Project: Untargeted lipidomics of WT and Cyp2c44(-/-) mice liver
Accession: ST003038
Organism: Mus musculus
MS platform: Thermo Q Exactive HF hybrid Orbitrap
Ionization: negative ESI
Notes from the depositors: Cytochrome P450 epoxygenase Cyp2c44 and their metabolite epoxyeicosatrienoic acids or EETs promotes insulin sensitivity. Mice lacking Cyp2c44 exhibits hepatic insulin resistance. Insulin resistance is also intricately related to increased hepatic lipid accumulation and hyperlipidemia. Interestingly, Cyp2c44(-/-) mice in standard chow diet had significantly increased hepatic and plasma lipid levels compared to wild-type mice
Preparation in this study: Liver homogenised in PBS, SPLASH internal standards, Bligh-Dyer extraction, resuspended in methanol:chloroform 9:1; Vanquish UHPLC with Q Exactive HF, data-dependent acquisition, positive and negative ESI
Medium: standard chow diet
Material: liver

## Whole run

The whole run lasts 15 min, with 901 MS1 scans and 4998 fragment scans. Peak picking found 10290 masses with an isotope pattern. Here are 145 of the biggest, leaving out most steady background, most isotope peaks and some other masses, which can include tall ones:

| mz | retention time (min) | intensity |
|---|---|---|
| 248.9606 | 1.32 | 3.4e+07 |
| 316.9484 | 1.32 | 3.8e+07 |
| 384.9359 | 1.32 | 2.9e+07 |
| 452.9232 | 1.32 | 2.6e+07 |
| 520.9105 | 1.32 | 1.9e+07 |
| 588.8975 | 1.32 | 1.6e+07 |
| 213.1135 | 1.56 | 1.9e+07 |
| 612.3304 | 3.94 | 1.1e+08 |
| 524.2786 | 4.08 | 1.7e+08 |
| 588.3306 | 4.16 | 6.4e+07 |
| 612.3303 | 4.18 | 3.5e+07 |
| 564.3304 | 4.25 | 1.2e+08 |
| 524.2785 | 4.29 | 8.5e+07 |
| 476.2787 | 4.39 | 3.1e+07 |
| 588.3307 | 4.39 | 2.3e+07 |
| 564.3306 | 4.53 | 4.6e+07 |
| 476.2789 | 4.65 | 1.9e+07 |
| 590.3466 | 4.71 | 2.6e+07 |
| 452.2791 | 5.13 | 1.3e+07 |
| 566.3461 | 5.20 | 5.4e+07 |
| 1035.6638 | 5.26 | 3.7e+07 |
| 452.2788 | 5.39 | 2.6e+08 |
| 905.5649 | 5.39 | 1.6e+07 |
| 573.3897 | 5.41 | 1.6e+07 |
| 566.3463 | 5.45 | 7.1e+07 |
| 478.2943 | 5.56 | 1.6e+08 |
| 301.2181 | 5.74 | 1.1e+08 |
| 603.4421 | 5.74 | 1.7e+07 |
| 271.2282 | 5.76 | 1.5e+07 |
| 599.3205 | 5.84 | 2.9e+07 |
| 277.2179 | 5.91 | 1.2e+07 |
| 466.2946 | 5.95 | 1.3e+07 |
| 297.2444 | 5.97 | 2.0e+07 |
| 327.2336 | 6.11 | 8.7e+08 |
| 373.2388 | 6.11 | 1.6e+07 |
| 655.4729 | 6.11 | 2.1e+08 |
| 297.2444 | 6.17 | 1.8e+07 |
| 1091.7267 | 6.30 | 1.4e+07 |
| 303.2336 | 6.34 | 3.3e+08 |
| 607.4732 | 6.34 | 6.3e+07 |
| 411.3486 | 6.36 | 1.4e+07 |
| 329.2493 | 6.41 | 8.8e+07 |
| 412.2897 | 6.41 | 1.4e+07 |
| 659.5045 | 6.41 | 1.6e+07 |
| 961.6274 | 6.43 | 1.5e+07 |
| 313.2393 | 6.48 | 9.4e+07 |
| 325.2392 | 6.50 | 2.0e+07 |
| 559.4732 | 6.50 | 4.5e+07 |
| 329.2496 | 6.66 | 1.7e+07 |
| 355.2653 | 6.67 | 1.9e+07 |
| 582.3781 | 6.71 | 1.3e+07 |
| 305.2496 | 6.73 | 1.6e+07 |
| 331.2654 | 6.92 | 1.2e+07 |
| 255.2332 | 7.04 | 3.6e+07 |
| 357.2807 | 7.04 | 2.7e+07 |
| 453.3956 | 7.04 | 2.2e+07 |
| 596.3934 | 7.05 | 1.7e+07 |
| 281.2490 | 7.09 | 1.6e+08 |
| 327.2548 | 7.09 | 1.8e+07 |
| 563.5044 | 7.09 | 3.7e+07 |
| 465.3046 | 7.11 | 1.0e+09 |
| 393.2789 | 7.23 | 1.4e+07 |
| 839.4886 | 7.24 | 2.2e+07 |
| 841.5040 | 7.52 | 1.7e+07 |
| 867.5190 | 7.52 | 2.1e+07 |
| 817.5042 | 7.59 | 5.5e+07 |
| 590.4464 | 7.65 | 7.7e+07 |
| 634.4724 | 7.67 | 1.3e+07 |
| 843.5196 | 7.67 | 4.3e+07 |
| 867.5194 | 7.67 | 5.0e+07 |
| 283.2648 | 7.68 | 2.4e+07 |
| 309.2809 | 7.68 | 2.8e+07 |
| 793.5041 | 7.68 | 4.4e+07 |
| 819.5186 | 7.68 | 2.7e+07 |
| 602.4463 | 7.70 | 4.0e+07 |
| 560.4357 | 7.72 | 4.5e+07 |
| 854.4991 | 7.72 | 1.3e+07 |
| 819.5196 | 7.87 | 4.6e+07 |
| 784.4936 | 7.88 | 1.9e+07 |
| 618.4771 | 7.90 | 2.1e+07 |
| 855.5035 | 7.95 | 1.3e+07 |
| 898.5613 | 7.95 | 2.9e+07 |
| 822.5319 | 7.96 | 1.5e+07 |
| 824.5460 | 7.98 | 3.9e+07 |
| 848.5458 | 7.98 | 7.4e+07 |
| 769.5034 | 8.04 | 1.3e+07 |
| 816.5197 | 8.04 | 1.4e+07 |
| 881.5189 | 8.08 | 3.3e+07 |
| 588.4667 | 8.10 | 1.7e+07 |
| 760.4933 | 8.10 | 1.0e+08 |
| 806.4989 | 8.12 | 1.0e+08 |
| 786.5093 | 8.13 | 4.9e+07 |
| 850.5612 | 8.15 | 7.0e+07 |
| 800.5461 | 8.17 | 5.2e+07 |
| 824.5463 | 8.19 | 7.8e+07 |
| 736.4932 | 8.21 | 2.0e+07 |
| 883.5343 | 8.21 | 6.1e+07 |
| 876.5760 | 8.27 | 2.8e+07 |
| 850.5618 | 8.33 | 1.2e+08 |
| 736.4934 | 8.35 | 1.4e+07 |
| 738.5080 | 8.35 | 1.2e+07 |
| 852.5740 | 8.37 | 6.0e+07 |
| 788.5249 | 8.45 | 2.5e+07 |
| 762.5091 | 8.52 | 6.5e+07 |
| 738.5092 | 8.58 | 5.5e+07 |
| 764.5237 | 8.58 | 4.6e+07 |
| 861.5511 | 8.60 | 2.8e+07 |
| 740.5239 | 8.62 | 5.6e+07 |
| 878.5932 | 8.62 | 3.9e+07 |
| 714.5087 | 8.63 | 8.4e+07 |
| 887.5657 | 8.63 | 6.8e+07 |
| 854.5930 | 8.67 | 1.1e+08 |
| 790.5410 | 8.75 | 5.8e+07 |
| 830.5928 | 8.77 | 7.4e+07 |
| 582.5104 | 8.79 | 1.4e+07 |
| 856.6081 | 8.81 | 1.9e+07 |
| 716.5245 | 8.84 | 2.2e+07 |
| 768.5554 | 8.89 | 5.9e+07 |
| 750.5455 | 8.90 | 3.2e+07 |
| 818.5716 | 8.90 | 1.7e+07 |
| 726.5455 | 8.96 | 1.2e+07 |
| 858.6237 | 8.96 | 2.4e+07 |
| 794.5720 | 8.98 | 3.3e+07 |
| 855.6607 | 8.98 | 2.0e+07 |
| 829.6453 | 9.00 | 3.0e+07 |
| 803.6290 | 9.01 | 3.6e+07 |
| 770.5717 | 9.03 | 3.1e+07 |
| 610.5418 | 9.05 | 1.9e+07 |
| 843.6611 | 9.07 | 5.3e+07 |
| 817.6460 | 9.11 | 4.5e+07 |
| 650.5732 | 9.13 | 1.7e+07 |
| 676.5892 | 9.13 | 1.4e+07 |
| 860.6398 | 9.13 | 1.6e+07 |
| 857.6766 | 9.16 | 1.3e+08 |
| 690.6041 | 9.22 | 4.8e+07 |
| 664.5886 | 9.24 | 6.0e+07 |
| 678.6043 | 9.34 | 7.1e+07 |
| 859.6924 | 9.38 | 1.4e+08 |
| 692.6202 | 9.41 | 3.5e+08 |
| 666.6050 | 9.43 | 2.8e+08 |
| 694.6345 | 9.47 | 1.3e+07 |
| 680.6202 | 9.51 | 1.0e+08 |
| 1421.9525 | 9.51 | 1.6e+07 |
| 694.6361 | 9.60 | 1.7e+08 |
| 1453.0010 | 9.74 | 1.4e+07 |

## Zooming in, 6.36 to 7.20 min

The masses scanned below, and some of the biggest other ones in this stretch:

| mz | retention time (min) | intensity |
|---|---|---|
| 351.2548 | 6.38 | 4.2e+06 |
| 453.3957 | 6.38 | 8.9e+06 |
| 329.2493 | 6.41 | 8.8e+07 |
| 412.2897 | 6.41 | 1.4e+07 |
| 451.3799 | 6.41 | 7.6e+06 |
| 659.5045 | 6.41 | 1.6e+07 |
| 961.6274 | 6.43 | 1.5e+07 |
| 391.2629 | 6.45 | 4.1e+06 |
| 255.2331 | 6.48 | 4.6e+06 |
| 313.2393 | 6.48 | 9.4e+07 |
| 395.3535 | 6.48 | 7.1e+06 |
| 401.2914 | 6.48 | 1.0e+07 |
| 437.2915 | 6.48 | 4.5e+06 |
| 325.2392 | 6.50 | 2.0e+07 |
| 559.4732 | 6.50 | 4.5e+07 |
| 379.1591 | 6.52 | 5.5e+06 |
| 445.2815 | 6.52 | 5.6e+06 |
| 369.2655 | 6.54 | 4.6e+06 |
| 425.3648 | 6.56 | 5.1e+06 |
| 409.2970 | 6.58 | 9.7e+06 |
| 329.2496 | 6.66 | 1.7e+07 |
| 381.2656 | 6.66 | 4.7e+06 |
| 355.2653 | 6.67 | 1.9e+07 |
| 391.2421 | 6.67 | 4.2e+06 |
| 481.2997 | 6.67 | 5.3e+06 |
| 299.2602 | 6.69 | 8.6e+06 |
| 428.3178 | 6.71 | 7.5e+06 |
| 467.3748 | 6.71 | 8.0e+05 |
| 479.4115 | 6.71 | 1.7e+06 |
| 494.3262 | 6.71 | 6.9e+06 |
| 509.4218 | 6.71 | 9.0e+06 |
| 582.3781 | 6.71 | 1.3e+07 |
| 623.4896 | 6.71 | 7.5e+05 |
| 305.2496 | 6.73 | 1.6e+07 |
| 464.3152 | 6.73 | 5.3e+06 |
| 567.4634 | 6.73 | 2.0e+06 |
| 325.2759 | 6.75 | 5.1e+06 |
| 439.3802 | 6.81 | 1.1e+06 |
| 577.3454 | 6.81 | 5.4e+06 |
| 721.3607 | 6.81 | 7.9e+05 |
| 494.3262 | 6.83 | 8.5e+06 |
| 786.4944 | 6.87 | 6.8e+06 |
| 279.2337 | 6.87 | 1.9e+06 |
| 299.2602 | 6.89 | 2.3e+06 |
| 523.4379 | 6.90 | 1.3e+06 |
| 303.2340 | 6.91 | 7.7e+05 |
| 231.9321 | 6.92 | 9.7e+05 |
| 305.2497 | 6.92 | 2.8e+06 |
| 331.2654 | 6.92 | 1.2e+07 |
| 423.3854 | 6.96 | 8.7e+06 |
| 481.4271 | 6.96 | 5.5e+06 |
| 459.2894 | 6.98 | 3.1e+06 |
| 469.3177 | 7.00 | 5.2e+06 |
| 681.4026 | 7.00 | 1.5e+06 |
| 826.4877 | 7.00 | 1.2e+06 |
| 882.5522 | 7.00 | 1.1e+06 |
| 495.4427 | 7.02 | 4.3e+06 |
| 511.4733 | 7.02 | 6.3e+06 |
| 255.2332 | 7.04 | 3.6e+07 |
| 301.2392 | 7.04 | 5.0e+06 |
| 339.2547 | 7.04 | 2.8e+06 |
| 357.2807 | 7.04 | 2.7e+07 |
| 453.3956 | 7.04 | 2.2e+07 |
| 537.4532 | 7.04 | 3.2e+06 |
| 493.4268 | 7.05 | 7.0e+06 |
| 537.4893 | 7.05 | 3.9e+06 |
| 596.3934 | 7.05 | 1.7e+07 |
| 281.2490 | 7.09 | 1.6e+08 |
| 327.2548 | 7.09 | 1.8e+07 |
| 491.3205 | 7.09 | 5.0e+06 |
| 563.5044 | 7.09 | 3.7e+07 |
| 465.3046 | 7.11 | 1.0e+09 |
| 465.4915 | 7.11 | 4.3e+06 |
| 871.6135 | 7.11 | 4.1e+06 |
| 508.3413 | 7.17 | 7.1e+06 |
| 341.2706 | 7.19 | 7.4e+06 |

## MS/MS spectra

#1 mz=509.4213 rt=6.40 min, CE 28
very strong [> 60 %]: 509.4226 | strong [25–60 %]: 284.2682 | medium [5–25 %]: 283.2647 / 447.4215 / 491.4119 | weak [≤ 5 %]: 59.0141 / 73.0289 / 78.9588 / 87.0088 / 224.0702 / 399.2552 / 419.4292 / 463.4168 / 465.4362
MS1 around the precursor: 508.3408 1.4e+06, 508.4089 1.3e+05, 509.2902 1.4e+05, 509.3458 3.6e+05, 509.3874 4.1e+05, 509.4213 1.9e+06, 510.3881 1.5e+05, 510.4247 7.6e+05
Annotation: Ion formula C31H57O5-; adduct and structure open. This scan alone may not settle the call. Confidence 0.97.
Fragment ions:
  m/z 59.0141 C2H3O2-
  m/z 73.0289 C3H5O2-
  m/z 87.0088 C3H3O3-
  m/z 283.2647 C18H35O2-
  m/z 447.4215 C30H55O2- (CH2O3 lost)
  m/z 463.4168 C30H55O3- (CH2O2 lost)
  m/z 491.4119 C31H55O4- (H2O lost)
  m/z 509.4226 C31H57O5- (precursor)

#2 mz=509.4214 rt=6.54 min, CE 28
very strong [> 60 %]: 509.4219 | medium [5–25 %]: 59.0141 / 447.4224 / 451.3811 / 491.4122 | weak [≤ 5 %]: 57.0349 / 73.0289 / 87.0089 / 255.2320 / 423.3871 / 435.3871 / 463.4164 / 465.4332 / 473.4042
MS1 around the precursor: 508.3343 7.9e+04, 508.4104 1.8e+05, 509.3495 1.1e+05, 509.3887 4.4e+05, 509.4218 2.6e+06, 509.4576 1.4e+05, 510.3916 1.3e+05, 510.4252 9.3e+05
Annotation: Ion formula C31H57O5-; adduct and structure open. Confidence 0.99.
Fragment ions:
  m/z 57.0349 C3H5O-
  m/z 59.0141 C2H3O2-
  m/z 73.0289 C3H5O2-
  m/z 87.0089 C3H3O3-
  m/z 447.4224 C30H55O2- (CH2O3 lost)
  m/z 451.3811 C28H51O4- (C3H6O lost)
  m/z 463.4164 C30H55O3- (CH2O2 lost)
  m/z 465.4332 C30H57O3- (CO2 lost)
  m/z 491.4122 C31H55O4- (H2O lost)
  m/z 509.4219 C31H57O5- (precursor)

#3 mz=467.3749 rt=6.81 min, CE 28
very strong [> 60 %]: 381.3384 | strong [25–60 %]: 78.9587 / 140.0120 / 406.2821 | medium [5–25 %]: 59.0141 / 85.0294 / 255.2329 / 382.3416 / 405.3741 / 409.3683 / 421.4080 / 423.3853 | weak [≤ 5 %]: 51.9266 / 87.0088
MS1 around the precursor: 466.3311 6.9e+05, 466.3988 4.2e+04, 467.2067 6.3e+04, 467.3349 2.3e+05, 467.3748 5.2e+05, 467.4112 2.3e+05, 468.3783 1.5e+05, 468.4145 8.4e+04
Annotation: Best ion formula, uncertain: C28H51O5-. Confidence 0.61. The spectrum may be mixed.
Fragment ions:
  m/z 59.0141 C2H3O2-
  m/z 85.0294 C4H5O2-
  m/z 87.0088 C3H3O3-
  m/z 140.0120 C6H4O4-•
  m/z 255.2329 C16H31O2-
  m/z 381.3384 C24H45O3- (C4H6O2 lost)
  m/z 405.3741 C27H49O2- (CH2O3 lost)
  m/z 409.3683 C26H49O3- (C2H2O2 lost)
  m/z 423.3853 C27H51O3- (CO2 lost)

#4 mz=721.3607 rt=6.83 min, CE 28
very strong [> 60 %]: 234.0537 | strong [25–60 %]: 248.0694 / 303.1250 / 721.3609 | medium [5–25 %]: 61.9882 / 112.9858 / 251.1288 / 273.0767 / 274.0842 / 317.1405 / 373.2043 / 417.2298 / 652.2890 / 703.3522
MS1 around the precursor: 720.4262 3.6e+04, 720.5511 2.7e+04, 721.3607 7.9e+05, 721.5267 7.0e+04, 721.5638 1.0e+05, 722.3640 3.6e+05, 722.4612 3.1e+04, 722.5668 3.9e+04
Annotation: Tentative formulas, best first: C42H49N4O7- 0.12.

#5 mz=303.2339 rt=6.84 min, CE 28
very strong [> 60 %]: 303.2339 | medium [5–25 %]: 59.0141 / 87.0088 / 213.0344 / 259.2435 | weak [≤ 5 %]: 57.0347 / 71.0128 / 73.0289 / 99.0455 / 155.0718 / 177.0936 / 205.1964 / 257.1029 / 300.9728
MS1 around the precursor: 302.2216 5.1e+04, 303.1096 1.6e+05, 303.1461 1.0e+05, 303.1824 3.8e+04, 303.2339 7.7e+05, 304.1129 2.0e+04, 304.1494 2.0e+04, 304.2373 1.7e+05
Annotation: Ion formula C20H31O2-; adduct and structure open. Possibly formed in the source. Confidence 0.96.
Fragment ions:
  m/z 57.0347 C3H5O-
  m/z 59.0141 C2H3O2-
  m/z 73.0289 C3H5O2-
  m/z 99.0455 C5H7O2-
  m/z 205.1964 C15H25- (C5H6O2 lost)
  m/z 259.2435 C19H31- (CO2 lost)
  m/z 303.2339 C20H31O2- (precursor)

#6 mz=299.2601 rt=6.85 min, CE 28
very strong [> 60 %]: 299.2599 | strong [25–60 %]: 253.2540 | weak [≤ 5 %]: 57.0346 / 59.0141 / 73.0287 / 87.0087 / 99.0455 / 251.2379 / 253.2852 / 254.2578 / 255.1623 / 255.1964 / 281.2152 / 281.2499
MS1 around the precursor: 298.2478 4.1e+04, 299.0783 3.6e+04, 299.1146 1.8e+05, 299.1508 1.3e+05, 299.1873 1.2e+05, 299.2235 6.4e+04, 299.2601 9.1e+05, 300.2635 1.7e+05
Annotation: Ion formula C18H35O3-; adduct and structure open. Confidence 1.00. Likely class: Fatty Acyls.
Fragment ions:
  m/z 59.0141 C2H3O2-
  m/z 253.2540 C17H33O- (CH2O2 lost)
  m/z 299.2599 C18H35O3- (precursor)

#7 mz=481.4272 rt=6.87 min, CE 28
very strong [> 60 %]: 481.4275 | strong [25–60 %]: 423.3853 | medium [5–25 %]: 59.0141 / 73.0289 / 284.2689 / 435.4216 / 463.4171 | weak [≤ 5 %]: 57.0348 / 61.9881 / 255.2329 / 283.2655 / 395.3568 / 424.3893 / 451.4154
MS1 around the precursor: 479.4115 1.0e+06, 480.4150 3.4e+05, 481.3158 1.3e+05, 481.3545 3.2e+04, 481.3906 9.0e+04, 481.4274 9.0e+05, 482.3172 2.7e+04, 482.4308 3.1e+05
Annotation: Ion formula C30H57O4-; adduct and structure open. Confidence 0.95.
Fragment ions:
  m/z 57.0348 C3H5O-
  m/z 59.0141 C2H3O2-
  m/z 73.0289 C3H5O2-
  m/z 255.2329 C16H31O2-
  m/z 283.2655 C18H35O2-
  m/z 423.3853 C27H51O3- (C3H6O lost)
  m/z 435.4216 C29H55O2- (CH2O2 lost)
  m/z 451.4154 C29H55O3- (CH2O lost)
  m/z 463.4171 C30H55O3- (H2O lost)
  m/z 481.4275 C30H57O4- (precursor)

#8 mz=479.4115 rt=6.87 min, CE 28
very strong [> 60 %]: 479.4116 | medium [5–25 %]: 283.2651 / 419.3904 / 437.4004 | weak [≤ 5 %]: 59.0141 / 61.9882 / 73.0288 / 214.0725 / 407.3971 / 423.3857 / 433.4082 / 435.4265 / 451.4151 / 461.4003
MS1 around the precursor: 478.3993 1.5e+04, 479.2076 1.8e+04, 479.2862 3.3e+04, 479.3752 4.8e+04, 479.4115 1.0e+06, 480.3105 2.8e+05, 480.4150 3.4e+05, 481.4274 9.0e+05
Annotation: Ion formula C30H55O4-; adduct and structure open. Confidence 1.00.
Fragment ions:
  m/z 59.0141 C2H3O2-
  m/z 73.0288 C3H5O2-
  m/z 283.2651 C18H35O2-
  m/z 419.3904 C28H51O2- (C2H4O2 lost)
  m/z 423.3857 C27H51O3- (C3H4O lost)
  m/z 437.4004 C28H53O3- (C2H2O lost)
  m/z 451.4151 C29H55O3- (CO lost)
  m/z 461.4003 C30H53O3- (H2O lost)
  m/z 479.4116 C30H55O4- (precursor)

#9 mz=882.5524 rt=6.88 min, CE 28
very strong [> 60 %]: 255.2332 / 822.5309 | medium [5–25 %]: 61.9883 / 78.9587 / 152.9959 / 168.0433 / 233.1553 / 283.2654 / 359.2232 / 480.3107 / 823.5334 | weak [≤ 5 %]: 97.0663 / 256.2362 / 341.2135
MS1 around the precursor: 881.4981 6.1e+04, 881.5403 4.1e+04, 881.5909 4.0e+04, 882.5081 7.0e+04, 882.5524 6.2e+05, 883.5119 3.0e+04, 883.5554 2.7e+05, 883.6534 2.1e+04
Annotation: Tentatively the lipid PC 38:6;O2 (C46H80NO10P, [M+HCOO]-). Confidence 0.69.
Fragment ions:
  m/z 78.9587 O3P-
  m/z 97.0663 C6H9O-
  m/z 152.9959 C3H6O5P-
  m/z 168.0433 C4H11NO4P-
  m/z 233.1553 C15H21O2-
  m/z 255.2332 C16H31O2-
  m/z 283.2654 C18H35O2-
  m/z 341.2135 C22H29O3-
  m/z 359.2232 C22H31O4-
  m/z 480.3107 C23H47NO7P-
  m/z 822.5309 C45H77NO10P- (C2H4O2 lost)

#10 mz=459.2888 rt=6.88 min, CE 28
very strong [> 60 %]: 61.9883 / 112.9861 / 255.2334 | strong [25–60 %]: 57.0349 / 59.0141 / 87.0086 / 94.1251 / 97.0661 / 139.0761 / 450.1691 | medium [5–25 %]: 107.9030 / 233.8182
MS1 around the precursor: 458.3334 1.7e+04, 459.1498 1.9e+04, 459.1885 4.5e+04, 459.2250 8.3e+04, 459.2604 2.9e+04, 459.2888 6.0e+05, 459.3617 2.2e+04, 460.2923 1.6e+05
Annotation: Best ion formula, uncertain: C25H44ClO5-. Another ion of the same compound would help confirm this. Confidence 0.81.
Fragment ions:
  m/z 57.0349 C3H5O-
  m/z 59.0141 C2H3O2-
  m/z 87.0086 C3H3O3-
  m/z 97.0661 C6H9O-
  m/z 139.0761 C8H11O2-
  m/z 255.2334 C16H31O2-

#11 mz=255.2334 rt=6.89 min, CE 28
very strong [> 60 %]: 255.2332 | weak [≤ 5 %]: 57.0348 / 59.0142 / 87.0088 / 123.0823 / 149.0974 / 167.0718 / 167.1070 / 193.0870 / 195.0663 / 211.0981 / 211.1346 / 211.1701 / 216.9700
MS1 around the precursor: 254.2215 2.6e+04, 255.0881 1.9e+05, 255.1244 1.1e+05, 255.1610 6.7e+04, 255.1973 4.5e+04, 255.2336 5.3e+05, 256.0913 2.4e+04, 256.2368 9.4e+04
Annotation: Ion C16H31O2-, likely [M-H]- of C16H32O2; structure open.

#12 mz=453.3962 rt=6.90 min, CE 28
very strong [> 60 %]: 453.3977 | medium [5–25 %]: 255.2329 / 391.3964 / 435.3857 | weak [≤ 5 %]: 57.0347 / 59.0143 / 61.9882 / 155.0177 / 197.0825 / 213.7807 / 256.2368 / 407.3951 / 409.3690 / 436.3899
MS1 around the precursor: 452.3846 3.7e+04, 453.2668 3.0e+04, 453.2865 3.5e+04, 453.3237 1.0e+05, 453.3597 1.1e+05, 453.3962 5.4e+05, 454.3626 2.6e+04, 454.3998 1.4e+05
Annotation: Ion formula C28H53O4-; adduct and structure open. Confidence 1.00.
Fragment ions:
  m/z 57.0347 C3H5O-
  m/z 59.0143 C2H3O2-
  m/z 255.2329 C16H31O2-
  m/z 391.3964 C27H51O- (CH2O3 lost)
  m/z 409.3690 C26H49O3- (C2H4O lost)
  m/z 435.3857 C28H51O3- (H2O lost)
  m/z 453.3977 C28H53O4- (precursor)

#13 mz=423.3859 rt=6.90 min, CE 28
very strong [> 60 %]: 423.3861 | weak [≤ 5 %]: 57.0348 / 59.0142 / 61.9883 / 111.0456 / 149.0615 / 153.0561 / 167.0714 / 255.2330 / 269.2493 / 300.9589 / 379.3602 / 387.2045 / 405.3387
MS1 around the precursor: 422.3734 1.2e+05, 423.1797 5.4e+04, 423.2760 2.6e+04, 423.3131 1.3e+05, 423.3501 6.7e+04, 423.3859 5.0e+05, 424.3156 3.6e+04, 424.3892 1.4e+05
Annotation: Appears at about the same time as scan 7, which has this ion among its fragments, so it may be a piece formed before the scan. Without that clue: Best ion formula, uncertain: C27H51O3-. This scan alone may not settle the call.

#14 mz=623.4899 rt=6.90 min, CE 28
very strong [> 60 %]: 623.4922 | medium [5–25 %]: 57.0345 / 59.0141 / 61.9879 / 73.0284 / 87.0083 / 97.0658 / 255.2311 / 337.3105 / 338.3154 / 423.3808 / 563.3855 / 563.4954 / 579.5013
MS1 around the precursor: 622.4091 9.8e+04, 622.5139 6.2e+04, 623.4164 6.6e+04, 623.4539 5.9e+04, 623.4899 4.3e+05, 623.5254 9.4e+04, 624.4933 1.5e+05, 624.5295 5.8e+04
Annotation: Best ion formula, uncertain: C37H67O7-.

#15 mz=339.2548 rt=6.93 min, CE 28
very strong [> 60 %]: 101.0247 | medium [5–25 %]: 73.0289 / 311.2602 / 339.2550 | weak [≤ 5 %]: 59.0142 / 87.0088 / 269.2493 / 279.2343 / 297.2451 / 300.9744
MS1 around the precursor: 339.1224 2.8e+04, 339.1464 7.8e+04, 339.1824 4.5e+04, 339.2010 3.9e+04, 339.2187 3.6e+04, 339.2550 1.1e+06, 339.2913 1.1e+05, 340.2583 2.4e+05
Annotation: Ion C20H35O4-, likely [M-H]- of C20H36O4; structure open. Confidence 0.90.
Fragment ions:
  m/z 73.0289 C3H5O2-
  m/z 101.0247 C4H5O3-
  m/z 311.2602 C19H35O3- (CO lost)
  m/z 339.2550 C20H35O4- (precursor)

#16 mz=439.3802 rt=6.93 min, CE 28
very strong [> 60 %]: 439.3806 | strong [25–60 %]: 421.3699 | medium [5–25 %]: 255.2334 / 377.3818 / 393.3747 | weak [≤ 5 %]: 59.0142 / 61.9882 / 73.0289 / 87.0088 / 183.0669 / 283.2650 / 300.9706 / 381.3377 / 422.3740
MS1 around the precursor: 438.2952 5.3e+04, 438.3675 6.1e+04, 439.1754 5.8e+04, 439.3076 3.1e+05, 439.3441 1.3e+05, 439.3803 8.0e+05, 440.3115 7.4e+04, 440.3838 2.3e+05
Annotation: Ion formula C27H51O4-; adduct and structure open. Confidence 0.99.
Fragment ions:
  m/z 59.0142 C2H3O2-
  m/z 73.0289 C3H5O2-
  m/z 87.0088 C3H3O3-
  m/z 255.2334 C16H31O2-
  m/z 283.2650 C18H35O2-
  m/z 381.3377 C24H45O3- (C3H6O lost)
  m/z 393.3747 C26H49O2- (CH2O2 lost)
  m/z 421.3699 C27H49O3- (H2O lost)
  m/z 439.3806 C27H51O4- (precursor)

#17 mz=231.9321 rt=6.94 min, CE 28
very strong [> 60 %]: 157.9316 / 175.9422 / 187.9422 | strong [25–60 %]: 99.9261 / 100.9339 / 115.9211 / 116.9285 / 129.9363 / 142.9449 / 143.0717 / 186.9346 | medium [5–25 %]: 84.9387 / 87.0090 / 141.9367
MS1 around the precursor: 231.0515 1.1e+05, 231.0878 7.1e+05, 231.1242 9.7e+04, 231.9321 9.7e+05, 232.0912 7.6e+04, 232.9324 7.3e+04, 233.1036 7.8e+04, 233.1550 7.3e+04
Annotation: Reads as inorganic or metal-containing ion. Confidence 0.80.

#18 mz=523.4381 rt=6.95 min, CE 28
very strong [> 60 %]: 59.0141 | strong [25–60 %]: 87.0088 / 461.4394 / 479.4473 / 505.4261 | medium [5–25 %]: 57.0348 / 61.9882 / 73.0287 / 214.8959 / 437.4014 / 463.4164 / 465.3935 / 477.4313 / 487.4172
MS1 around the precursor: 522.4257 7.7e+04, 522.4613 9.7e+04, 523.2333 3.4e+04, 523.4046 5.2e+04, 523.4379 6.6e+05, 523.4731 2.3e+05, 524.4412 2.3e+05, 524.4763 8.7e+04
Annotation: Ion formula C32H59O5-; adduct and structure open. Confidence 0.99.
Fragment ions:
  m/z 57.0348 C3H5O-
  m/z 59.0141 C2H3O2-
  m/z 73.0287 C3H5O2-
  m/z 87.0088 C3H3O3-
  m/z 437.4014 C28H53O3- (C4H6O2 lost)
  m/z 463.4164 C30H55O3- (C2H4O2 lost)
  m/z 477.4313 C31H57O3- (CH2O2 lost)
  m/z 479.4473 C31H59O3- (CO2 lost)
  m/z 487.4172 C32H55O3- (2 H2O lost)
  m/z 505.4261 C32H57O4- (H2O lost)

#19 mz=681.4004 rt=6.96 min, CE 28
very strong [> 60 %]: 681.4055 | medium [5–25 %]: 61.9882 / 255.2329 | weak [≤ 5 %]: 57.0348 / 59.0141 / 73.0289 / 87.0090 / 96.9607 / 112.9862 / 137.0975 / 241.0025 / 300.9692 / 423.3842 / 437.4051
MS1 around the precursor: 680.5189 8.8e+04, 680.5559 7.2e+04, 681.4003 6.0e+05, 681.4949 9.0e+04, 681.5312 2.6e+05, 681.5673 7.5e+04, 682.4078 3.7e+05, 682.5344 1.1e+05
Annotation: By mass alone: 137.0975 C9H13O-, 87.0090 C3H3O3-, 59.0141 C2H3O2-, 57.0348 C3H5O-. Tentative formulas, best first: C32H61N2O11S- 0.23.

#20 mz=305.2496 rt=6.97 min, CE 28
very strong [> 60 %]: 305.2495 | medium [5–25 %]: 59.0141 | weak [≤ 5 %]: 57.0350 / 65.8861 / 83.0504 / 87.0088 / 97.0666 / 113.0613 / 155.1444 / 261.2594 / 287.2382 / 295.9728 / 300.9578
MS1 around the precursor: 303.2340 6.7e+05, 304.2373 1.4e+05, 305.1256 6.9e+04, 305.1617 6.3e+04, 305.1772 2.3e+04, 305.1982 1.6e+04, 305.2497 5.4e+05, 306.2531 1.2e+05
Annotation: Ion C20H33O2-, likely [M-H]- of C20H34O2; structure open. Confidence 0.86.
Fragment ions:
  m/z 57.0350 C3H5O-
  m/z 59.0141 C2H3O2-
  m/z 83.0504 C5H7O-
  m/z 97.0666 C6H9O-
  m/z 113.0613 C6H9O2-
  m/z 155.1444 C10H19O-
  m/z 261.2594 C19H33- (CO2 lost)
  m/z 287.2382 C20H31O- (H2O lost)
  m/z 305.2495 C20H33O2- (precursor)

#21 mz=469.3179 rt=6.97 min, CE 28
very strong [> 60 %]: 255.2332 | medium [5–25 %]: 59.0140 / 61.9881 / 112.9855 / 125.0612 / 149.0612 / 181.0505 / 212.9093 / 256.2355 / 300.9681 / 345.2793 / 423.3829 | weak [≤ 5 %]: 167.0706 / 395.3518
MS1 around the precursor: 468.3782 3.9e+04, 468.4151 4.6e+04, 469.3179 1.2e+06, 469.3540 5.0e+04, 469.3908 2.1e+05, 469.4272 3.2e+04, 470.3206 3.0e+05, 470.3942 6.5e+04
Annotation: Ion formula C26H45O7-; adduct and structure open. Confidence 0.99.
Fragment ions:
  m/z 59.0140 C2H3O2-
  m/z 125.0612 C7H9O2-
  m/z 149.0612 C9H9O2-
  m/z 181.0505 C9H9O4-
  m/z 255.2332 C16H31O2-
  m/z 345.2793 C23H37O2-

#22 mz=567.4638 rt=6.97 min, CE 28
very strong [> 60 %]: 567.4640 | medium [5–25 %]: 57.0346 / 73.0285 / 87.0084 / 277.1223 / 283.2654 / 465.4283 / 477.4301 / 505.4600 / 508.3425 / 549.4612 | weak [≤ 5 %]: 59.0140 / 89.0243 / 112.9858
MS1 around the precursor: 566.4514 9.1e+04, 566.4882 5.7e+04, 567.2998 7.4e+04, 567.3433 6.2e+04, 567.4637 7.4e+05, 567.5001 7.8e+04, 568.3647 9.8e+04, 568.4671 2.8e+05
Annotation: Best ion formula, uncertain: C34H63O6-. This scan alone may not settle the call.

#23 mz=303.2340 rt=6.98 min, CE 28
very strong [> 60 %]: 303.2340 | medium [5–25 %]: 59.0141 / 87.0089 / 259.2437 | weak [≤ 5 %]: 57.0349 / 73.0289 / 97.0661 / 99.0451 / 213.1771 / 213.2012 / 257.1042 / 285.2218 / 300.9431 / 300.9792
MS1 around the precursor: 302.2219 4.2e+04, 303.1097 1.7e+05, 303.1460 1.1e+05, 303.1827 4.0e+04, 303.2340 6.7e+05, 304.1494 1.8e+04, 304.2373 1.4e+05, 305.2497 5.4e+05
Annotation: Best ion formula, uncertain: C20H31O2-. This scan alone may not settle the call. Confidence 0.87.
Fragment ions:
  m/z 57.0349 C3H5O-
  m/z 59.0141 C2H3O2-
  m/z 73.0289 C3H5O2-
  m/z 97.0661 C6H9O-
  m/z 99.0451 C5H7O2-
  m/z 259.2437 C19H31- (CO2 lost)
  m/z 285.2218 C20H29O- (H2O lost)
  m/z 303.2340 C20H31O2- (precursor)

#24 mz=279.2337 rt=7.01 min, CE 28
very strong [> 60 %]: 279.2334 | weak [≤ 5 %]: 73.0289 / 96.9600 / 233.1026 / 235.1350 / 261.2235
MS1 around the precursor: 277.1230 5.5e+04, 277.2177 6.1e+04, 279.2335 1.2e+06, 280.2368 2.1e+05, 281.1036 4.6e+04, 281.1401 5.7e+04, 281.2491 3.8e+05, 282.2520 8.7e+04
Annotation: Best ion formula, uncertain: C18H31O2-. Possibly formed in the source.

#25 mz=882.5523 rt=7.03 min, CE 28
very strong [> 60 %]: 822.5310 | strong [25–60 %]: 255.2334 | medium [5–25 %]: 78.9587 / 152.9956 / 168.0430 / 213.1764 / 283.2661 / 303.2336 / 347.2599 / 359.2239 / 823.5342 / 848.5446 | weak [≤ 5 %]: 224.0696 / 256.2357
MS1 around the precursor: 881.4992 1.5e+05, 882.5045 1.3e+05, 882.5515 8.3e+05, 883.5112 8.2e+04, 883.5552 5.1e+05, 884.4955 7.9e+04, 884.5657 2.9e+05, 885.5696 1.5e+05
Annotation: Tentatively the lipid PC 38:6;O2 (C46H80NO10P, [M+HCOO]-). Confidence 0.67.
Fragment ions:
  m/z 78.9587 O3P-
  m/z 152.9956 C3H6O5P-
  m/z 168.0430 C4H11NO4P-
  m/z 224.0696 C7H15NO5P-
  m/z 255.2334 C16H31O2-
  m/z 303.2336 C20H31O2-
  m/z 347.2599 C22H35O3-
  m/z 359.2239 C22H31O4-
  m/z 822.5310 C45H77NO10P- (C2H4O2 lost)

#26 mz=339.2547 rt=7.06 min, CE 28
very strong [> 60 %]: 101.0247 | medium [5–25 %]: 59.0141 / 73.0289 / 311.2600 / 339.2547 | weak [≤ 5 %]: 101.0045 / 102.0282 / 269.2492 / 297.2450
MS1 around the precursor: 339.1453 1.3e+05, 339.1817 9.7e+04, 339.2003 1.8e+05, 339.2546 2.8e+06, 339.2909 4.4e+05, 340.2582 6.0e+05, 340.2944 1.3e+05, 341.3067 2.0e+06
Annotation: Ion formula C20H35O4-; adduct and structure open. Confidence 0.97.
Fragment ions:
  m/z 59.0141 C2H3O2-
  m/z 73.0289 C3H5O2-
  m/z 101.0247 C4H5O3-
  m/z 311.2600 C19H35O3- (CO lost)
  m/z 339.2547 C20H35O4- (precursor)

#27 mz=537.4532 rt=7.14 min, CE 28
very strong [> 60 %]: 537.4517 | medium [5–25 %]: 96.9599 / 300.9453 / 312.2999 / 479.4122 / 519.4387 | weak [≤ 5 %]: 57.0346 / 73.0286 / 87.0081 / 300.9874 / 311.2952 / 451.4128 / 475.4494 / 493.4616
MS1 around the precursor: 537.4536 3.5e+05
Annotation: Ion formula C33H61O5-; adduct and structure open. This scan alone may not settle the call.

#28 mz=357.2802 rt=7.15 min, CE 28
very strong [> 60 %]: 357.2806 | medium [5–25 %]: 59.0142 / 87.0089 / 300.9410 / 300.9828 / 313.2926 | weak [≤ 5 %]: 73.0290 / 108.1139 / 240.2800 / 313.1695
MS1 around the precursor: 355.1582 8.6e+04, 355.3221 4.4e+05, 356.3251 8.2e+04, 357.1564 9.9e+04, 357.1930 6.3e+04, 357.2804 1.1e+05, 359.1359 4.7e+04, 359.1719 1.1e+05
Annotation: Best ion formula, uncertain: C24H37O2-. Possibly formed in the source. The spectrum may be mixed.

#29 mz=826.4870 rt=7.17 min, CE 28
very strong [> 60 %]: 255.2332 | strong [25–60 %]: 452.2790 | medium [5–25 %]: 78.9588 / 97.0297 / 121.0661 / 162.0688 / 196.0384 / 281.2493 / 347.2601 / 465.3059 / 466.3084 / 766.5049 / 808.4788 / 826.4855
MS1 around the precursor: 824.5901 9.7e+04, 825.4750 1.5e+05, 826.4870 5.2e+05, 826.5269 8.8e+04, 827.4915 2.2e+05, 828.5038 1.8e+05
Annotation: Probably PE 38:6;O4, C43H74NO12P, as [M-H]-. Confidence 0.71.
Fragment ions:
  m/z 78.9588 O3P-
  m/z 97.0297 C5H5O2-
  m/z 121.0661 C8H9O-
  m/z 196.0384 C5H11NO5P-
  m/z 255.2332 C16H31O2-
  m/z 281.2493 C18H33O2-
  m/z 347.2601 C22H35O3-
  m/z 452.2790 C21H43NO7P-
  m/z 465.3059 C23H45O9-
  m/z 466.3084 C26H45NO4P-
  m/z 808.4788 C43H71NO11P- (H2O lost)
  m/z 826.4855 C43H73NO12P- (precursor)

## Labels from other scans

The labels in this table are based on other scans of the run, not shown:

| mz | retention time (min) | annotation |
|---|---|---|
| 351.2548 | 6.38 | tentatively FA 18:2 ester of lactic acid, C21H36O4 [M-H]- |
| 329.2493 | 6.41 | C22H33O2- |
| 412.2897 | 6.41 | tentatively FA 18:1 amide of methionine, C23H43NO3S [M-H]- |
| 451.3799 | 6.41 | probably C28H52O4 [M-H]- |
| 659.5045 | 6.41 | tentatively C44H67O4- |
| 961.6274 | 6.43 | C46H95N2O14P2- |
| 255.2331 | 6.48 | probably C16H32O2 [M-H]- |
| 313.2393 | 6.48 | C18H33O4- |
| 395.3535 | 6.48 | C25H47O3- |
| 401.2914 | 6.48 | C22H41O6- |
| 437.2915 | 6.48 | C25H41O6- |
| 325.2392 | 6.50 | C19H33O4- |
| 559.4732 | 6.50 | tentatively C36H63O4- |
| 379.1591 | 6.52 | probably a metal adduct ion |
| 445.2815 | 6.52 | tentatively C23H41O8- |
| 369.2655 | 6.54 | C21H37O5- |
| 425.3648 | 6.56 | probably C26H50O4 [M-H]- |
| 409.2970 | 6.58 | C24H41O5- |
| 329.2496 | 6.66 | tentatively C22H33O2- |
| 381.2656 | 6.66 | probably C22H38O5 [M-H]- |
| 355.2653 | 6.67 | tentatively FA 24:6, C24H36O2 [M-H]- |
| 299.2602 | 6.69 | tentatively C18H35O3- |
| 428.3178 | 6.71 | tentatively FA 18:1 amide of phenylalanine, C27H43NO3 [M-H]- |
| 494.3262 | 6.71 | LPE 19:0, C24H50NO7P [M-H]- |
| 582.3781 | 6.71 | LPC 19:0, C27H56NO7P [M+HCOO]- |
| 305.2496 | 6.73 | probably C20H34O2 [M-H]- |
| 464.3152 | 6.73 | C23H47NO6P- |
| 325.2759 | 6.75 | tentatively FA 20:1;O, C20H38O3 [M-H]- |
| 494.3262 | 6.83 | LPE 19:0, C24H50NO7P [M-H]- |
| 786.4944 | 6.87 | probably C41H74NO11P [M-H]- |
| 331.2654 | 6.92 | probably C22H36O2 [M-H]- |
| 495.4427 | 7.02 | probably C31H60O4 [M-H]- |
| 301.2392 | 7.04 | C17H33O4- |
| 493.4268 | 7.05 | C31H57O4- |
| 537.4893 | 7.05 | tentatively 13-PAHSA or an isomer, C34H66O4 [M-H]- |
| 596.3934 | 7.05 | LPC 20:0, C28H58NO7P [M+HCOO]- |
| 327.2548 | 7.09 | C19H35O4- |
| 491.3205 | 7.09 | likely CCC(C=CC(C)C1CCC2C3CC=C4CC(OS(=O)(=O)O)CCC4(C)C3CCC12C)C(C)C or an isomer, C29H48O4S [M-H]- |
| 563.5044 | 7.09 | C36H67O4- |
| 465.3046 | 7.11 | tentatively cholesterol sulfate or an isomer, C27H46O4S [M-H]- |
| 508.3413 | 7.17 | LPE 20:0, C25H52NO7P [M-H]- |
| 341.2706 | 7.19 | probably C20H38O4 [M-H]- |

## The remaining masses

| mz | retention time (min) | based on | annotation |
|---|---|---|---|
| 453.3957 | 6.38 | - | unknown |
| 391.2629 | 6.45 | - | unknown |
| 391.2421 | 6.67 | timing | probably [M+Cl]- of the molecule that gives 355.2653 (tentatively FA 24:6) |
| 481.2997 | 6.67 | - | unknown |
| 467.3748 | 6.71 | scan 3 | tentatively C28H51O5- (the spectrum may be mixed) |
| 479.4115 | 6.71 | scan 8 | C30H55O4- |
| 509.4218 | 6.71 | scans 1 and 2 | probably C31H57O5- |
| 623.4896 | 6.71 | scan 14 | tentatively C37H67O7- |
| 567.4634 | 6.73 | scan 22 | tentatively C34H63O6- |
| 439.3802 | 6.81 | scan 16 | C27H51O4- |
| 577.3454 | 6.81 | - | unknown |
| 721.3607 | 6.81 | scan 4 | unknown |
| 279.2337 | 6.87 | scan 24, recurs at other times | tentatively C18H31O2- (perhaps background, or a peak's tail) |
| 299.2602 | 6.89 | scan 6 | C18H35O3- |
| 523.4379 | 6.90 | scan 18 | C32H59O5- |
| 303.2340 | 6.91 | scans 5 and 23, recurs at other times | C20H31O2- (perhaps background, or a peak's tail) |
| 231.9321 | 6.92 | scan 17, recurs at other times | probably an inorganic or metal-containing ion (perhaps background, or a peak's tail) |
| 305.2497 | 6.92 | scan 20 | probably C20H34O2 [M-H]- |
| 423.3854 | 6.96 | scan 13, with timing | C27H51O3-, probably an in-source fragment of the molecule that gives 481.4271 (C30H57O4-) |
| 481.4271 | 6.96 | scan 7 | C30H57O4- |
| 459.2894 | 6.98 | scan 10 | tentatively C25H44ClO5- |
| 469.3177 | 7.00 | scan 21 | C26H45O7- |
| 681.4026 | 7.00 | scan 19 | unknown |
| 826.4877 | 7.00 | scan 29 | likely PE 38:6;O4, C43H74NO12P [M-H]- |
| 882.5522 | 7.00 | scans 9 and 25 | tentatively PC 38:6;O2, C46H80NO10P [M+HCOO]- |
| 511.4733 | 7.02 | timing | probably [2M-H]- of the molecule that gives 255.2332 (C16H32O2) |
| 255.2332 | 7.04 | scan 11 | probably C16H32O2 [M-H]- |
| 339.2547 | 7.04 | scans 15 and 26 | probably C20H36O4 [M-H]- |
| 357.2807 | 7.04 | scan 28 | tentatively C24H37O2- (the spectrum may be mixed) |
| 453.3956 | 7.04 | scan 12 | C28H53O4- |
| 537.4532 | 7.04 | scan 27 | probably C33H61O5- |
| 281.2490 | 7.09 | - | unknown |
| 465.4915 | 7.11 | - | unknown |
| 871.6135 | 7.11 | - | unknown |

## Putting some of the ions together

- At 6.67 min, 2 masses probably come from one molecule, tentatively FA 24:6 (C24H36O2): 355.2653 [M-H]- and 391.2421 [M+Cl]-.
- At 7.04 min, 2 masses probably come from one molecule, C16H32O2: 255.2332 [M-H]- and 511.4733 [2M-H]-.